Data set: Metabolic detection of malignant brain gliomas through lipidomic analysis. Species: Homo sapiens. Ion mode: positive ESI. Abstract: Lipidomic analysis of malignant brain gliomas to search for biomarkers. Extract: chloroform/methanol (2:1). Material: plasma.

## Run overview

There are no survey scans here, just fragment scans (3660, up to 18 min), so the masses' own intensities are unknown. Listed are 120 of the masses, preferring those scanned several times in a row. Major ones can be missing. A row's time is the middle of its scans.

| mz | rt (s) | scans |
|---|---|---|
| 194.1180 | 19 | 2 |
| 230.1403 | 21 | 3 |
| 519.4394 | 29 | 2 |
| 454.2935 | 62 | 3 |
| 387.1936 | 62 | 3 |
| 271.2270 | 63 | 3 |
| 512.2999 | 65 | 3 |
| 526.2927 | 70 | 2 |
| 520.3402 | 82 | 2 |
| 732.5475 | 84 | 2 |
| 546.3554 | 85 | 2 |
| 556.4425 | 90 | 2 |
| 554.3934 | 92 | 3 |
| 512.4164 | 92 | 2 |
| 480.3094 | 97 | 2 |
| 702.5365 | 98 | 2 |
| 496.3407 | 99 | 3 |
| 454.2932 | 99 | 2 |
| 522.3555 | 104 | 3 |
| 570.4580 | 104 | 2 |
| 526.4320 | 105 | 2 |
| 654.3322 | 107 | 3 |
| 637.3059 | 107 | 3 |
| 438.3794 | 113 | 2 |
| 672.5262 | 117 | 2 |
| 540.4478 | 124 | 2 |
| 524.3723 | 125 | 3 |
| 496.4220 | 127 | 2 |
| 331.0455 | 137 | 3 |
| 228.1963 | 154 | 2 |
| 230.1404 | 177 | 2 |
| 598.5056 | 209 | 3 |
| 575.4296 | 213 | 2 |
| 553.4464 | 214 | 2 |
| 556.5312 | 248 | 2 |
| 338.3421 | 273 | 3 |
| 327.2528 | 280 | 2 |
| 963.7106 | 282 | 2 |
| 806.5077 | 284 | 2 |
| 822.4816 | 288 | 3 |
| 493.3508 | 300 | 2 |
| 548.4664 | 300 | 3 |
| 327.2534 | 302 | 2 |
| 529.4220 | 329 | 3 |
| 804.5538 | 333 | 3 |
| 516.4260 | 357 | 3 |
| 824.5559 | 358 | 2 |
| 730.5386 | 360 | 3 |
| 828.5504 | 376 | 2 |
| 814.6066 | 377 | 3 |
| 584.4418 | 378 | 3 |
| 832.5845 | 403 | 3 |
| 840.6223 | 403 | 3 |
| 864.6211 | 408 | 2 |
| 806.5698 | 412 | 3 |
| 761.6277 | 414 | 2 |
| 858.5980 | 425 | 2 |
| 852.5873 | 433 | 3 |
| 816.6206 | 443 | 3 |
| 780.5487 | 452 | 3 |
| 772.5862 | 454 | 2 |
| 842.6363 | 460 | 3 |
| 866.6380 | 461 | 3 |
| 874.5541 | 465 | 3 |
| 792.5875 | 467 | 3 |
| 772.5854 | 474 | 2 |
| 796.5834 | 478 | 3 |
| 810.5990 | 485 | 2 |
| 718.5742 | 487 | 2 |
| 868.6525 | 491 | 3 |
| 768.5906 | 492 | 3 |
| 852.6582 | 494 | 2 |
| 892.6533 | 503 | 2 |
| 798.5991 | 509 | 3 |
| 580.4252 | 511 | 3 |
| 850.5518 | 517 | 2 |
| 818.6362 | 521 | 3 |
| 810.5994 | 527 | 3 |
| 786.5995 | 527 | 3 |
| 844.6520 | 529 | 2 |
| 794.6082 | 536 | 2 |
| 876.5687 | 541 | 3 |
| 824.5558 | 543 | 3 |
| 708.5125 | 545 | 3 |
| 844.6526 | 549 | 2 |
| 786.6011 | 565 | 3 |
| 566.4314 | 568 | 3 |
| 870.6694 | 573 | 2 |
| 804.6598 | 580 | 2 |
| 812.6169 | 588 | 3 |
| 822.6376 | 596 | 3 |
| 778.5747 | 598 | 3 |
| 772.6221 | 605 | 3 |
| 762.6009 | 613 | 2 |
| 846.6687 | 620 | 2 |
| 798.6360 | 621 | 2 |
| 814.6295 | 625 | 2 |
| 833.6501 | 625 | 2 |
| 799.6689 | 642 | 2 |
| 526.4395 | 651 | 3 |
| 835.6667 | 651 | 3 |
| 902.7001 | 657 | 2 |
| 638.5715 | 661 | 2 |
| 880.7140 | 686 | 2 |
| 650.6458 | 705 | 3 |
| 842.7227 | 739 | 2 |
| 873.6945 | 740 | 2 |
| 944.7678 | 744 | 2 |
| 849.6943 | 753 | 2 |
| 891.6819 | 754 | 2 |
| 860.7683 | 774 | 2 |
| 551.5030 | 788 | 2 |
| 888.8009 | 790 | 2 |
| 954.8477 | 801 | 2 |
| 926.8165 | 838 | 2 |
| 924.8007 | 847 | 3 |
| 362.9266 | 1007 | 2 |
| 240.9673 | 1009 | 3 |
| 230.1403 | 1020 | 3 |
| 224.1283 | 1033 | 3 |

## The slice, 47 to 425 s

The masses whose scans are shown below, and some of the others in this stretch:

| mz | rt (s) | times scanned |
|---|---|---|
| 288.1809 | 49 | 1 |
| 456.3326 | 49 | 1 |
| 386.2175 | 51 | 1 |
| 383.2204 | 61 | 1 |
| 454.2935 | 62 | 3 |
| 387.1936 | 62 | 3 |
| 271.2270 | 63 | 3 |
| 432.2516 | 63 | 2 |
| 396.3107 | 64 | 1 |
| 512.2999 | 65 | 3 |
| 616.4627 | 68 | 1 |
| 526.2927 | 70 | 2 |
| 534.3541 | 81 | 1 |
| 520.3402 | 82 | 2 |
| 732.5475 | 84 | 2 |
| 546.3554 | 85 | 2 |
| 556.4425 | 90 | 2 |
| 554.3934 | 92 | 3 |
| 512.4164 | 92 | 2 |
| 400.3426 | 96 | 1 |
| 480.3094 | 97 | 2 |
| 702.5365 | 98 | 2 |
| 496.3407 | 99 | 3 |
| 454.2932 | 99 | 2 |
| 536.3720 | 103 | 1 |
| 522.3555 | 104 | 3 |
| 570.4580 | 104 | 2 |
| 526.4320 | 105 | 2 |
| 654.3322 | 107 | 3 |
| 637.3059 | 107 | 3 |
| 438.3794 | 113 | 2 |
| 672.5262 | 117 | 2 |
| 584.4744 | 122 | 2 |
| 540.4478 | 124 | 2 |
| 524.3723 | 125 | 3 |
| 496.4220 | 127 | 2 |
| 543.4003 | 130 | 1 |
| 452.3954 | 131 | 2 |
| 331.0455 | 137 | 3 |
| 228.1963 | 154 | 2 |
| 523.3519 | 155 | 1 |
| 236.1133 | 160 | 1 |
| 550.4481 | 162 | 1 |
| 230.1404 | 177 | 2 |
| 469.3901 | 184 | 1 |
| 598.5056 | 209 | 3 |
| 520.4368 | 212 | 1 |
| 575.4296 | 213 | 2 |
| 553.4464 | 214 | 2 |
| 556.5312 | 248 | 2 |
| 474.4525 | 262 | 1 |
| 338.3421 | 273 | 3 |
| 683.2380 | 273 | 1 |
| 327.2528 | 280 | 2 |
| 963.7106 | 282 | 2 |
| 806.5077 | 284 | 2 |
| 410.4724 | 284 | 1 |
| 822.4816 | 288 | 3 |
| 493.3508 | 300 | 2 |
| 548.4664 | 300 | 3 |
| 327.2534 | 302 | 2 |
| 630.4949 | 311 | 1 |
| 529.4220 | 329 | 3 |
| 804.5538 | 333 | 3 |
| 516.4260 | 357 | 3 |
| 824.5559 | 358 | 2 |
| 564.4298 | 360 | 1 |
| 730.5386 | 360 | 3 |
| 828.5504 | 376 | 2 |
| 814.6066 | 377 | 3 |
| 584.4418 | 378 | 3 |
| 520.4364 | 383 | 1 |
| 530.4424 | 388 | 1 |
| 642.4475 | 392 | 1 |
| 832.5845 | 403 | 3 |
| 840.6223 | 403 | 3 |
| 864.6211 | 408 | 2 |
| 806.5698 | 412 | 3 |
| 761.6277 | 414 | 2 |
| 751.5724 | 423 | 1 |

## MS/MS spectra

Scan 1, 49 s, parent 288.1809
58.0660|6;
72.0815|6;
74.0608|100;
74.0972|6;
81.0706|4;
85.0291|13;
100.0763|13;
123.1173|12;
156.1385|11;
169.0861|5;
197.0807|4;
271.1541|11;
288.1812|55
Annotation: Ion formula C14H26NO5+; adduct and structure open. Confidence 1.00.
Annotated peaks: m/z 288.1812 precursor | m/z 271.1541 C14H23O5+ (loss of NH3) | m/z 169.0861 C9H13O3+ (loss of C5H13NO2) | m/z 156.1385 C9H18NO+ (loss of C5H8O4) | m/z 123.1173 C9H15+ (loss of C5H11NO5) | m/z 100.0763 C5H10NO+ (loss of C9H16O4) | m/z 85.0291 C4H5O2+ | m/z 81.0706 C6H9+ | m/z 74.0972 C4H12N+ | m/z 74.0608 C3H8NO+ | m/z 72.0815 C4H10N+ | m/z 58.0660 C3H8N+

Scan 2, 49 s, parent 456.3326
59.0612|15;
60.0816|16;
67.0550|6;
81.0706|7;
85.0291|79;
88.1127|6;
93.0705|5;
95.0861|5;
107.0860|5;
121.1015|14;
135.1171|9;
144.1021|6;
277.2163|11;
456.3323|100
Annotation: CAR 18:2;O2, C25H45NO6, [M+H]+; acylcarnitine by its class-specific fragments. Only the carbons, unsaturation and extra oxygens of the chain are known.
Annotated peaks: m/z 456.3323 precursor | m/z 277.2163 C18H29O2+ (loss of C7H17NO4) | m/z 144.1021 C7H14NO2+ | m/z 135.1171 C10H15+ | m/z 121.1015 C9H13+ | m/z 107.0860 C8H11+ | m/z 95.0861 C7H11+ | m/z 93.0705 C7H9+ | m/z 88.1127 C5H14N+ | m/z 85.0291 C4H5O2+ | m/z 81.0706 C6H9+ | m/z 67.0550 C5H7+ | m/z 60.0816 C3H10N+

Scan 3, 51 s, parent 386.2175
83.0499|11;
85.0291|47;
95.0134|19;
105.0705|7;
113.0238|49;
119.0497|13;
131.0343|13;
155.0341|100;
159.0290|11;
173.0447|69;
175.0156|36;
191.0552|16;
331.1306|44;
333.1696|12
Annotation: Ion C19H32NO7+, likely [M+NH4]+ of C19H28O7; structure open. Confidence 0.99. Class: Organooxygen compounds.
Annotated peaks: m/z 333.1696 C19H25O5+ (loss of 2 H2O + NH3) | m/z 191.0552 C7H11O6+ (loss of C12H21NO) | m/z 173.0447 C7H9O5+ | m/z 159.0290 C6H7O5+ | m/z 155.0341 C7H7O4+ | m/z 131.0343 C5H7O4+ | m/z 119.0497 C8H7O+ | m/z 113.0238 C5H5O3+ | m/z 105.0705 C8H9+ | m/z 95.0134 C5H3O2+ | m/z 85.0291 C4H5O2+ | m/z 83.0499 C5H7O+
Chance of each structure for C19H28O7 [M+NH4]+: COC(=O)C1OC(Oc2c(C(C)C)cccc2C(C)C)C(O)C(O)C1O (in silico), p=19% | not listed, p=81%

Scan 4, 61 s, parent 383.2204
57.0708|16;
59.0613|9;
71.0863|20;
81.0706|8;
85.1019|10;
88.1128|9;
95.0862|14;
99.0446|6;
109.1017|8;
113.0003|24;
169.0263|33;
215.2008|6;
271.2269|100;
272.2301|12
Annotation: Ion C17H36O7P+, likely [M+H]+ of C17H35O7P; structure open. Confidence 0.95.
Annotated peaks: m/z 271.2269 C16H31O3+ (loss of CH5O4P) | m/z 215.2008 C13H27O2+ (loss of C4H9O5P) | m/z 169.0263 C4H10O5P+ | m/z 113.0003 CH6O4P+ | m/z 109.1017 C8H13+ | m/z 99.0446 C5H7O2+ | m/z 95.0862 C7H11+ | m/z 85.1019 C6H13+ | m/z 81.0706 C6H9+ | m/z 71.0863 C5H11+ | m/z 57.0708 C4H9+
Chance of each structure for C17H35O7P [M+H]+: CCCCCCCCCCCCC(=O)OCC(O)COP(=O)(O)OC (in silico), p=15% | not listed, p=85%

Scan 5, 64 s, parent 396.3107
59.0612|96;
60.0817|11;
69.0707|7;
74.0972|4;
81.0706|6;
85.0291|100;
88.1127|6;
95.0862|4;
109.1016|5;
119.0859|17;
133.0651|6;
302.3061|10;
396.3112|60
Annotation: acylcarnitine; CAR 16:2; C23H41NO4; [M+H]+. Double-bond position and branching are not determined.
Annotated peaks: m/z 396.3112 precursor | m/z 133.0651 C9H9O+ | m/z 119.0859 C9H11+ | m/z 109.1016 C8H13+ | m/z 95.0862 C7H11+ | m/z 88.1127 C5H14N+ | m/z 85.0291 C4H5O2+ | m/z 81.0706 C6H9+ | m/z 74.0972 C4H12N+ | m/z 69.0707 C5H9+ | m/z 60.0817 C3H10N+

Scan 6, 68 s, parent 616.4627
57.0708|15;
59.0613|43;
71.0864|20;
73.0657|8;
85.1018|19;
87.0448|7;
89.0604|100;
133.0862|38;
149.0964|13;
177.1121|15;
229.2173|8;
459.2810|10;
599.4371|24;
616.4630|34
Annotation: Ion C30H66NO11+, likely [M+NH4]+ of C30H62O11; structure open. Confidence 0.95.
Annotated peaks: m/z 616.4630 precursor | m/z 599.4371 C30H63O11+ (loss of NH3) | m/z 459.2810 C20H43O11+ (loss of C10H23N) | m/z 229.2173 C14H29O2+ | m/z 177.1121 C8H17O4+ | m/z 149.0964 C10H13O+ | m/z 133.0862 C6H13O3+ | m/z 89.0604 C4H9O2+ | m/z 87.0448 C4H7O2+ | m/z 85.1018 C6H13+ | m/z 73.0657 C4H9O+ | m/z 71.0864 C5H11+ | m/z 57.0708 C4H9+
Chance of each structure for C30H62O11 [M+NH4]+: CCCCCCCCCCOCCOCCOCCOCCOCCOCCOCCOCCOCCOCCO, p=46% | not listed, p=54%

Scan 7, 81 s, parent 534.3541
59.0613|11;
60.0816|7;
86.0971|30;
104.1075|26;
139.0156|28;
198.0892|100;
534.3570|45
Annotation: Ion C27H53NO7P+, likely [M]+ of C27H53NO7P; structure open. Confidence 0.95.
Annotated peaks: m/z 534.3570 precursor | m/z 198.0892 C6H17NO4P+ | m/z 139.0156 C3H8O4P+ | m/z 104.1075 C5H14NO+ | m/z 86.0971 C5H12N+ | m/z 60.0816 C3H10N+
Chance of each structure for C27H53NO7P [M]+: CCCCCC=CCC=CCCCCCCCC(=O)OCC(O)COP(=O)(OC)OCC[N+](C)(C)C (in silico), p=16% | CCCCCC=CCC=CCCCCCCCC(=O)OC(CO)COP(=O)(OC)OCC[N+](C)(C)C (in silico), p=4% | not listed, p=80%

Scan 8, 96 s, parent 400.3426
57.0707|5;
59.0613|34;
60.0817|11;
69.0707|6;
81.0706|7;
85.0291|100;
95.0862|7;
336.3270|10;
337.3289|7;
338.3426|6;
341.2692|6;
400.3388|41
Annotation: Level 3: CAR 16:0 | C23H45NO4 | [M+H]+. Branching and the place of the chain on the backbone are not determined.
Annotated peaks: m/z 341.2692 C20H37O4+ (loss of C3H9N) | m/z 338.3426 C22H44NO+ (loss of CH2O3) | m/z 336.3270 C22H42NO+ (loss of CH2O2 + H2O) | m/z 95.0862 C7H11+ | m/z 85.0291 C4H5O2+ | m/z 81.0706 C6H9+ | m/z 69.0707 C5H9+ | m/z 60.0817 C3H10N+ | m/z 57.0707 C4H9+

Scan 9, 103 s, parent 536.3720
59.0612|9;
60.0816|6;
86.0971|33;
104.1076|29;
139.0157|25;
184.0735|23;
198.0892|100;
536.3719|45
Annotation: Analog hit: LPC 18:1 | [M+H]+ | delta +14.0157 | +CH2. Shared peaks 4, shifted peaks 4. Likely C27H54NO7P, observed as [M+H]+. Likely change: one more CH2 (methylated form or homolog). The link is tentative.
Annotated peaks: m/z 536.3719 precursor | m/z 198.0892 C6H17NO4P+ | m/z 184.0735 C5H15NO4P+ | m/z 139.0157 C3H8O4P+ | m/z 104.1076 C5H14NO+ | m/z 86.0971 C5H12N+

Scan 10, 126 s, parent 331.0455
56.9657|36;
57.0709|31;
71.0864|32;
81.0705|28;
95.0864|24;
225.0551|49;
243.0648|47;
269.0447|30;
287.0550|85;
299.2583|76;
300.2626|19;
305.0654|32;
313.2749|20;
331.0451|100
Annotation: By mass alone: 95.0864 C7H11+, 81.0705 C6H9+, 71.0864 C5H11+, 57.0709 C4H9+. No formula scored well. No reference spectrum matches.

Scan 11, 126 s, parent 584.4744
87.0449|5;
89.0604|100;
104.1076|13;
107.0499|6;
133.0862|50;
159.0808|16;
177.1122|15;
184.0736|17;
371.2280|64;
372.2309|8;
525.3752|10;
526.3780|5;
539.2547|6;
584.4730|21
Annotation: Tentatively CCCCCCCCCCCCCCOCCOCCOCCOCCOCCOCCOCCOCCO or a related isomer (C30H62O9, [M+NH4]+). Confidence 0.56. Class: Organooxygen compounds.
Annotated peaks: m/z 584.4730 precursor | m/z 371.2280 C16H35O9+ | m/z 177.1122 C8H17O4+ | m/z 159.0808 C11H11O+ | m/z 133.0862 C6H13O3+ | m/z 107.0499 C7H7O+ | m/z 89.0604 C4H9O2+ | m/z 87.0449 C4H7O2+

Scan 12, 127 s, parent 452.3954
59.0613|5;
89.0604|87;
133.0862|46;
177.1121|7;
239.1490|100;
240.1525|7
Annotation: [M+NH4]+ of C24H50O6; probably CCCCCCCCCCCCCCOCCOCCOCCOCCOCCO or a near isomer. Confidence 0.75.
Annotated peaks: m/z 239.1490 C10H23O6+

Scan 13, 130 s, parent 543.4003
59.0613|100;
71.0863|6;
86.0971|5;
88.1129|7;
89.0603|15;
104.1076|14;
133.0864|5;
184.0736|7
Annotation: Best ion formula, uncertain: C29H55N2O7+. This ion alone may not settle the call. Confidence 0.86.
Annotated peaks: m/z 104.1076 C5H14NO+ | m/z 88.1129 C5H14N+ | m/z 86.0971 C5H12N+ | m/z 71.0863 C5H11+ | m/z 59.0613 C2H7N2+

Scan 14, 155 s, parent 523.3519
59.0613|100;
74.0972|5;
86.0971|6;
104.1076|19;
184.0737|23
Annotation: By mass alone: 104.1076 C5H14NO+, 86.0971 C5H12N+, 59.0613 C2H7N2+. Candidate ion formulas, none certain: C25H52N2O7P+, score 0.20. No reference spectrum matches.

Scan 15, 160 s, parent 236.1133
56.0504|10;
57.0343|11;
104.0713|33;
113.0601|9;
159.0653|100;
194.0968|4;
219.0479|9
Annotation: Ion formula C9H18NO6+; adduct and structure open. Confidence 1.00.
Annotated peaks: m/z 159.0653 C7H11O4+ (loss of C2H7NO2) | m/z 113.0601 C6H9O2+ (loss of C3H9NO4) | m/z 57.0343 C3H5O+ (loss of C6H13NO5)

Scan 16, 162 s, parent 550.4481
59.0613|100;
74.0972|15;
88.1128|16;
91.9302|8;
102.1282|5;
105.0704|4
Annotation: By mass alone: 102.1282 C6H16N+, 88.1128 C5H14N+, 74.0972 C4H12N+, 59.0613 C2H7N2+. No formula scored well. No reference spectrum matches.

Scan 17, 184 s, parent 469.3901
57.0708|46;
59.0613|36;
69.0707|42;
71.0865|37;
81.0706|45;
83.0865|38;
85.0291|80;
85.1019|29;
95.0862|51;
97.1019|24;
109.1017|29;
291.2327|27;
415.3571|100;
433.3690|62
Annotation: Formula C28H52O5 ([M+H]+), rings plus double bonds: 3. No structure assigned.
Annotated peaks: m/z 433.3690 C28H49O3+ (loss of 2 H2O) | m/z 415.3571 C28H47O2+ (loss of 3 H2O) | m/z 109.1017 C8H13+ | m/z 97.1019 C7H13+ | m/z 95.0862 C7H11+ | m/z 85.1019 C6H13+ | m/z 85.0291 C4H5O2+ | m/z 83.0865 C6H11+ | m/z 81.0706 C6H9+ | m/z 71.0865 C5H11+ | m/z 69.0707 C5H9+ | m/z 57.0708 C4H9+

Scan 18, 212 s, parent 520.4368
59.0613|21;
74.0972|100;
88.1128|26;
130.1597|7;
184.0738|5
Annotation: Precursor ion composition C32H58NO4+; no structure assigned.

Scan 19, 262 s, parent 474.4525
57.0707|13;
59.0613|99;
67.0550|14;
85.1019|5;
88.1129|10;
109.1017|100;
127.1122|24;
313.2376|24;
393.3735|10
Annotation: Ion C28H60NO4+, likely [M+NH4]+ of C28H56O4; structure open. Confidence 0.97.
Annotated peaks: m/z 393.3735 C26H49O2+ | m/z 127.1122 C8H15O+ | m/z 109.1017 C8H13+ | m/z 85.1019 C6H13+ | m/z 67.0550 C5H7+ | m/z 57.0707 C4H9+

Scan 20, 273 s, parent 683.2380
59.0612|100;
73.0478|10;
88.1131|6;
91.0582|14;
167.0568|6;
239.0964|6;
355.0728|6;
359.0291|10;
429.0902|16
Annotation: By mass alone: 88.1131 C5H14N+, 59.0612 C2H7N2+. No formula scored well. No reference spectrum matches.

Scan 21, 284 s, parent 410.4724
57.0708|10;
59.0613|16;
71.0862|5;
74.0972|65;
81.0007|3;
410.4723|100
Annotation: Level 4: C28H60N+.
Annotated peaks: m/z 410.4723 precursor | m/z 74.0972 C4H12N+ | m/z 71.0862 C5H11+ | m/z 57.0708 C4H9+

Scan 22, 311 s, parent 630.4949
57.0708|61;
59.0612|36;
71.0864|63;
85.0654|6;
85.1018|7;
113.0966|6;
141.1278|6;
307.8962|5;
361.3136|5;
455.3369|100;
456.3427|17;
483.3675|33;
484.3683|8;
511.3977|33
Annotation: Ion C35H68NO8+, likely [M+NH4]+ of C35H64O8; structure open. Confidence 0.98.
Annotated peaks: m/z 455.3369 C26H47O6+ (loss of C9H21NO2) | m/z 141.1278 C9H17O+ | m/z 113.0966 C7H13O+ | m/z 85.1018 C6H13+ | m/z 85.0654 C5H9O+ | m/z 71.0864 C5H11+ | m/z 57.0708 C4H9+
Chance of each structure for C35H64O8 [M+NH4]+: CCCCCCCCC(=O)OCC(COC(=O)CCCC)(COC(=O)CCCCCC)COC(=O)CCCCCCCC (in silico), p=17% | not listed, p=83%

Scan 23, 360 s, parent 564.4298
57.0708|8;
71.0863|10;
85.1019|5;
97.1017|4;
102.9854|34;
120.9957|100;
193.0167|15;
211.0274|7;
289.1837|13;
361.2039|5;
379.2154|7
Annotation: Ion formula C30H62NO6S+; adduct and structure open. Confidence 0.98.
Annotated peaks: m/z 379.2154 C18H35O6S+ (loss of C12H27N) | m/z 289.1837 C15H29O3S+ | m/z 120.9957 C3H5O3S+ | m/z 102.9854 C3H3O2S+ | m/z 97.1017 C7H13+ | m/z 85.1019 C6H13+ | m/z 71.0863 C5H11+ | m/z 57.0708 C4H9+

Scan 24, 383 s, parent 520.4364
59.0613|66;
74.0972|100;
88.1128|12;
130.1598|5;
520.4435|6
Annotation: By mass alone: 88.1128 C5H14N+, 74.0972 C4H12N+, 59.0613 C2H7N2+. No formula scored well. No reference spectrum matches.

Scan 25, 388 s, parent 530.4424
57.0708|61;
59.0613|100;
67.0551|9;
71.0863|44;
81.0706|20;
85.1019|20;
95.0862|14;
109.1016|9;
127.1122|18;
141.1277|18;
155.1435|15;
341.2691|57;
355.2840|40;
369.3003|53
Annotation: Ion formula C30H60NO6+; adduct and structure open. Confidence 1.00. Class: Glycerolipids.
Annotated peaks: m/z 369.3003 C22H41O4+ (loss of C8H19NO2) | m/z 341.2691 C20H37O4+ (loss of C10H23NO2) | m/z 155.1435 C10H19O+ | m/z 141.1277 C9H17O+ | m/z 127.1122 C8H15O+ | m/z 109.1016 C8H13+ | m/z 95.0862 C7H11+ | m/z 85.1019 C6H13+ | m/z 81.0706 C6H9+ | m/z 71.0863 C5H11+ | m/z 67.0551 C5H7+ | m/z 57.0708 C4H9+

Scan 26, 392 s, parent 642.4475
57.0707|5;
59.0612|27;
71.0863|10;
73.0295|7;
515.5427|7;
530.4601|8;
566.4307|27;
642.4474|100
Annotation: By mass alone: 73.0295 C3H5O2+, 71.0863 C5H11+, 59.0612 C2H7N2+, 57.0707 C4H9+. Candidate ion formulas, none certain: C37H60N3O6+, score 0.11. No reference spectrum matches.

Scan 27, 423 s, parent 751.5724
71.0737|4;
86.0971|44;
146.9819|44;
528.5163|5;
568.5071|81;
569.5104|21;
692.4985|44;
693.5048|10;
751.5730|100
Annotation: Ion formula C41H81N2NaO6P+; adduct and structure open. Confidence 0.99.
Annotated peaks: m/z 751.5730 precursor | m/z 692.4985 C38H72NNaO6P+ (loss of C3H9N) | m/z 568.5071 C36H67NNaO2+ (loss of C5H14NO4P) | m/z 146.9819 C2H5NaO4P+ | m/z 86.0971 C5H12N+

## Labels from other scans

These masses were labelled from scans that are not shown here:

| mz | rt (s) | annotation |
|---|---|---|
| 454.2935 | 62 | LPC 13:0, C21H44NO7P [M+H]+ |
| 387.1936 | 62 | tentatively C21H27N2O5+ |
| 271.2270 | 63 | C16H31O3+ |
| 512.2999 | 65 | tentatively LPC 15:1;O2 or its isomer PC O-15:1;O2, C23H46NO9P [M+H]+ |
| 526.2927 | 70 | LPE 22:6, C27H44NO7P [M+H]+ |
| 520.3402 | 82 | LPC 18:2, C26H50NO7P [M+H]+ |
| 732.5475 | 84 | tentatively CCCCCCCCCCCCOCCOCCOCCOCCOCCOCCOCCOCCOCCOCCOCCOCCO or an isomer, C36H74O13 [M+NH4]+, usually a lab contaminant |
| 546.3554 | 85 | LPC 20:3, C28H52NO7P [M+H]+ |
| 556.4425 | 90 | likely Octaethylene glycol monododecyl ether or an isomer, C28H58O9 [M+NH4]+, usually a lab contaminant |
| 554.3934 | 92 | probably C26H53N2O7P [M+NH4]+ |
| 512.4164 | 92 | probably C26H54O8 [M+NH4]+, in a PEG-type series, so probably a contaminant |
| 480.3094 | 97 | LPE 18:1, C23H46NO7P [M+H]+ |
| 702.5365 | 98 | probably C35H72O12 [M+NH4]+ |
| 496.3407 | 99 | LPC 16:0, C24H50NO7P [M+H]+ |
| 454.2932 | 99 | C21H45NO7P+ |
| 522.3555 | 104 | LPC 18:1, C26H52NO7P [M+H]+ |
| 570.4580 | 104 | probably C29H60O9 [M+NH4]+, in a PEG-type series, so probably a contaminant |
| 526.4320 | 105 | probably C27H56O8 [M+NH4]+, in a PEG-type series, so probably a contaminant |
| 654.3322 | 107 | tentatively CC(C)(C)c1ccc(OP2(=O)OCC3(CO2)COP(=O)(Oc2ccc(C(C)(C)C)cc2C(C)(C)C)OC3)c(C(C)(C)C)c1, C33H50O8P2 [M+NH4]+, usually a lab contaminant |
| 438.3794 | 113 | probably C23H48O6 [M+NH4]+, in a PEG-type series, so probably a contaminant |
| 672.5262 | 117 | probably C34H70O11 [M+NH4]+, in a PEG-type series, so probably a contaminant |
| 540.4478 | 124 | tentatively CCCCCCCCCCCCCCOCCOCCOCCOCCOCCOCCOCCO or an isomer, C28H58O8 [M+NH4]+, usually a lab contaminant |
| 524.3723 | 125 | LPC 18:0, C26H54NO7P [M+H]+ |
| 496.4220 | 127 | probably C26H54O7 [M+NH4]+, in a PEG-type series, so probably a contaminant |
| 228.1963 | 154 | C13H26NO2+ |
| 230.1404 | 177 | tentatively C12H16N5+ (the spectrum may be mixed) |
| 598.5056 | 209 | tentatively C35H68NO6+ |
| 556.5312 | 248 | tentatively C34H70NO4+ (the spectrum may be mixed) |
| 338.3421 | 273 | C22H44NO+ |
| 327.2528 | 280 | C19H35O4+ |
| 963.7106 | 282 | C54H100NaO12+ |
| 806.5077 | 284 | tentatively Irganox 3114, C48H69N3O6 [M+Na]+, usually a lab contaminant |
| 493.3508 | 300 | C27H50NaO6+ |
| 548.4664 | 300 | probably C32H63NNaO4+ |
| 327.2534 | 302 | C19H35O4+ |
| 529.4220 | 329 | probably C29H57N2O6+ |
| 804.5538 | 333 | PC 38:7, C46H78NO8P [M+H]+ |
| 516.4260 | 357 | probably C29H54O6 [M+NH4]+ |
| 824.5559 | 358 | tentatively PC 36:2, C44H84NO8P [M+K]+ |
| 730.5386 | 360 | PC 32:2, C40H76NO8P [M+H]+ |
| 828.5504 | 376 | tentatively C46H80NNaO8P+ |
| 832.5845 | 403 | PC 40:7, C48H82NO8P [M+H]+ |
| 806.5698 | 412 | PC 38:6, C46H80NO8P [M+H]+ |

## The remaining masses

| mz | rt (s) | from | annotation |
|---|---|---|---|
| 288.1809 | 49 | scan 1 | C14H26NO5+ |
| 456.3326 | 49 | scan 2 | CAR 18:2;O2, C25H45NO6 [M+H]+ |
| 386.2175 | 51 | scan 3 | probably C19H28O7 [M+NH4]+ |
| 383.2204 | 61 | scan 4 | probably C17H35O7P [M+H]+ |
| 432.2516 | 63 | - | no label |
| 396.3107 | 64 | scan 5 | CAR 16:2, C23H41NO4 [M+H]+ |
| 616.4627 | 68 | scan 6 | probably C30H62O11 [M+NH4]+ |
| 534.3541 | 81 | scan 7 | probably C27H53NO7P [M]+ |
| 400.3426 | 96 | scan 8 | CAR 16:0, C23H45NO4 [M+H]+ |
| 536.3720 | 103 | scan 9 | probably C27H54NO7P [M+H]+ |
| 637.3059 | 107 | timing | probably [M+H]+ of the molecule that gives 654.3322 (C33H50O8P2), usually a lab contaminant |
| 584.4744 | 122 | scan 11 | tentatively CCCCCCCCCCCCCCOCCOCCOCCOCCOCCOCCOCCOCCO or an isomer, C30H62O9 [M+NH4]+, usually a lab contaminant |
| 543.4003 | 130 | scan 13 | tentatively C29H55N2O7+ |
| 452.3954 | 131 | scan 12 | likely CCCCCCCCCCCCCCOCCOCCOCCOCCOCCO or an isomer, C24H50O6 [M+NH4]+, usually a lab contaminant |
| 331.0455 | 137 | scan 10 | no label |
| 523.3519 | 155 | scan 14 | no label |
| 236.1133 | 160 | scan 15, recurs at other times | C9H18NO6+ (perhaps background, or a peak's tail) |
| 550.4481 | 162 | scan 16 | no label |
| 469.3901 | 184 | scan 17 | probably C28H52O5 [M+H]+ |
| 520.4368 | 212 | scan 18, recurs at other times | C32H58NO4+ (perhaps background, or a peak's tail) |
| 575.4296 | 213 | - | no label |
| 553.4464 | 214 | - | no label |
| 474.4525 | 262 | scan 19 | probably C28H56O4 [M+NH4]+ |
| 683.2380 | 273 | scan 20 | no label |
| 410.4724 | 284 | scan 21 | C28H60N+ |
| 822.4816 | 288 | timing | probably [M+K]+ of the molecule that gives 806.5077 (tentatively Irganox 3114), usually a lab contaminant |
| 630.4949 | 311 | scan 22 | probably C35H64O8 [M+NH4]+ |
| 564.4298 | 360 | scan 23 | C30H62NO6S+ |
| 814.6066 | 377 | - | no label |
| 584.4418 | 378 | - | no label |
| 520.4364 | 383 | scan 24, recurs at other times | no label (perhaps background, or a peak's tail) |
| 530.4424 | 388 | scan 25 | C30H60NO6+ |
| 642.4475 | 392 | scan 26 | no label |
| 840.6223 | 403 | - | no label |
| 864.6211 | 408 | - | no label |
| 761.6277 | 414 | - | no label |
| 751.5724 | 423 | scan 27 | C41H81N2NaO6P+ |

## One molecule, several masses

- At 107 s, 2 masses probably come from one molecule, tentatively CC(C)(C)c1ccc(OP2(=O)OCC3(CO2)COP(=O)(Oc2ccc(C(C)(C)C)cc2C(C)(C)C)OC3)c(C(C)(C)C)c1 (C33H50O8P2), usually a lab contaminant: 654.3322 [M+NH4]+ and 637.3059 [M+H]+.
- At 284 s, 2 masses probably come from one molecule, tentatively Irganox 3114 (C48H69N3O6), usually a lab contaminant: 806.5077 [M+Na]+ and 822.4816 [M+K]+.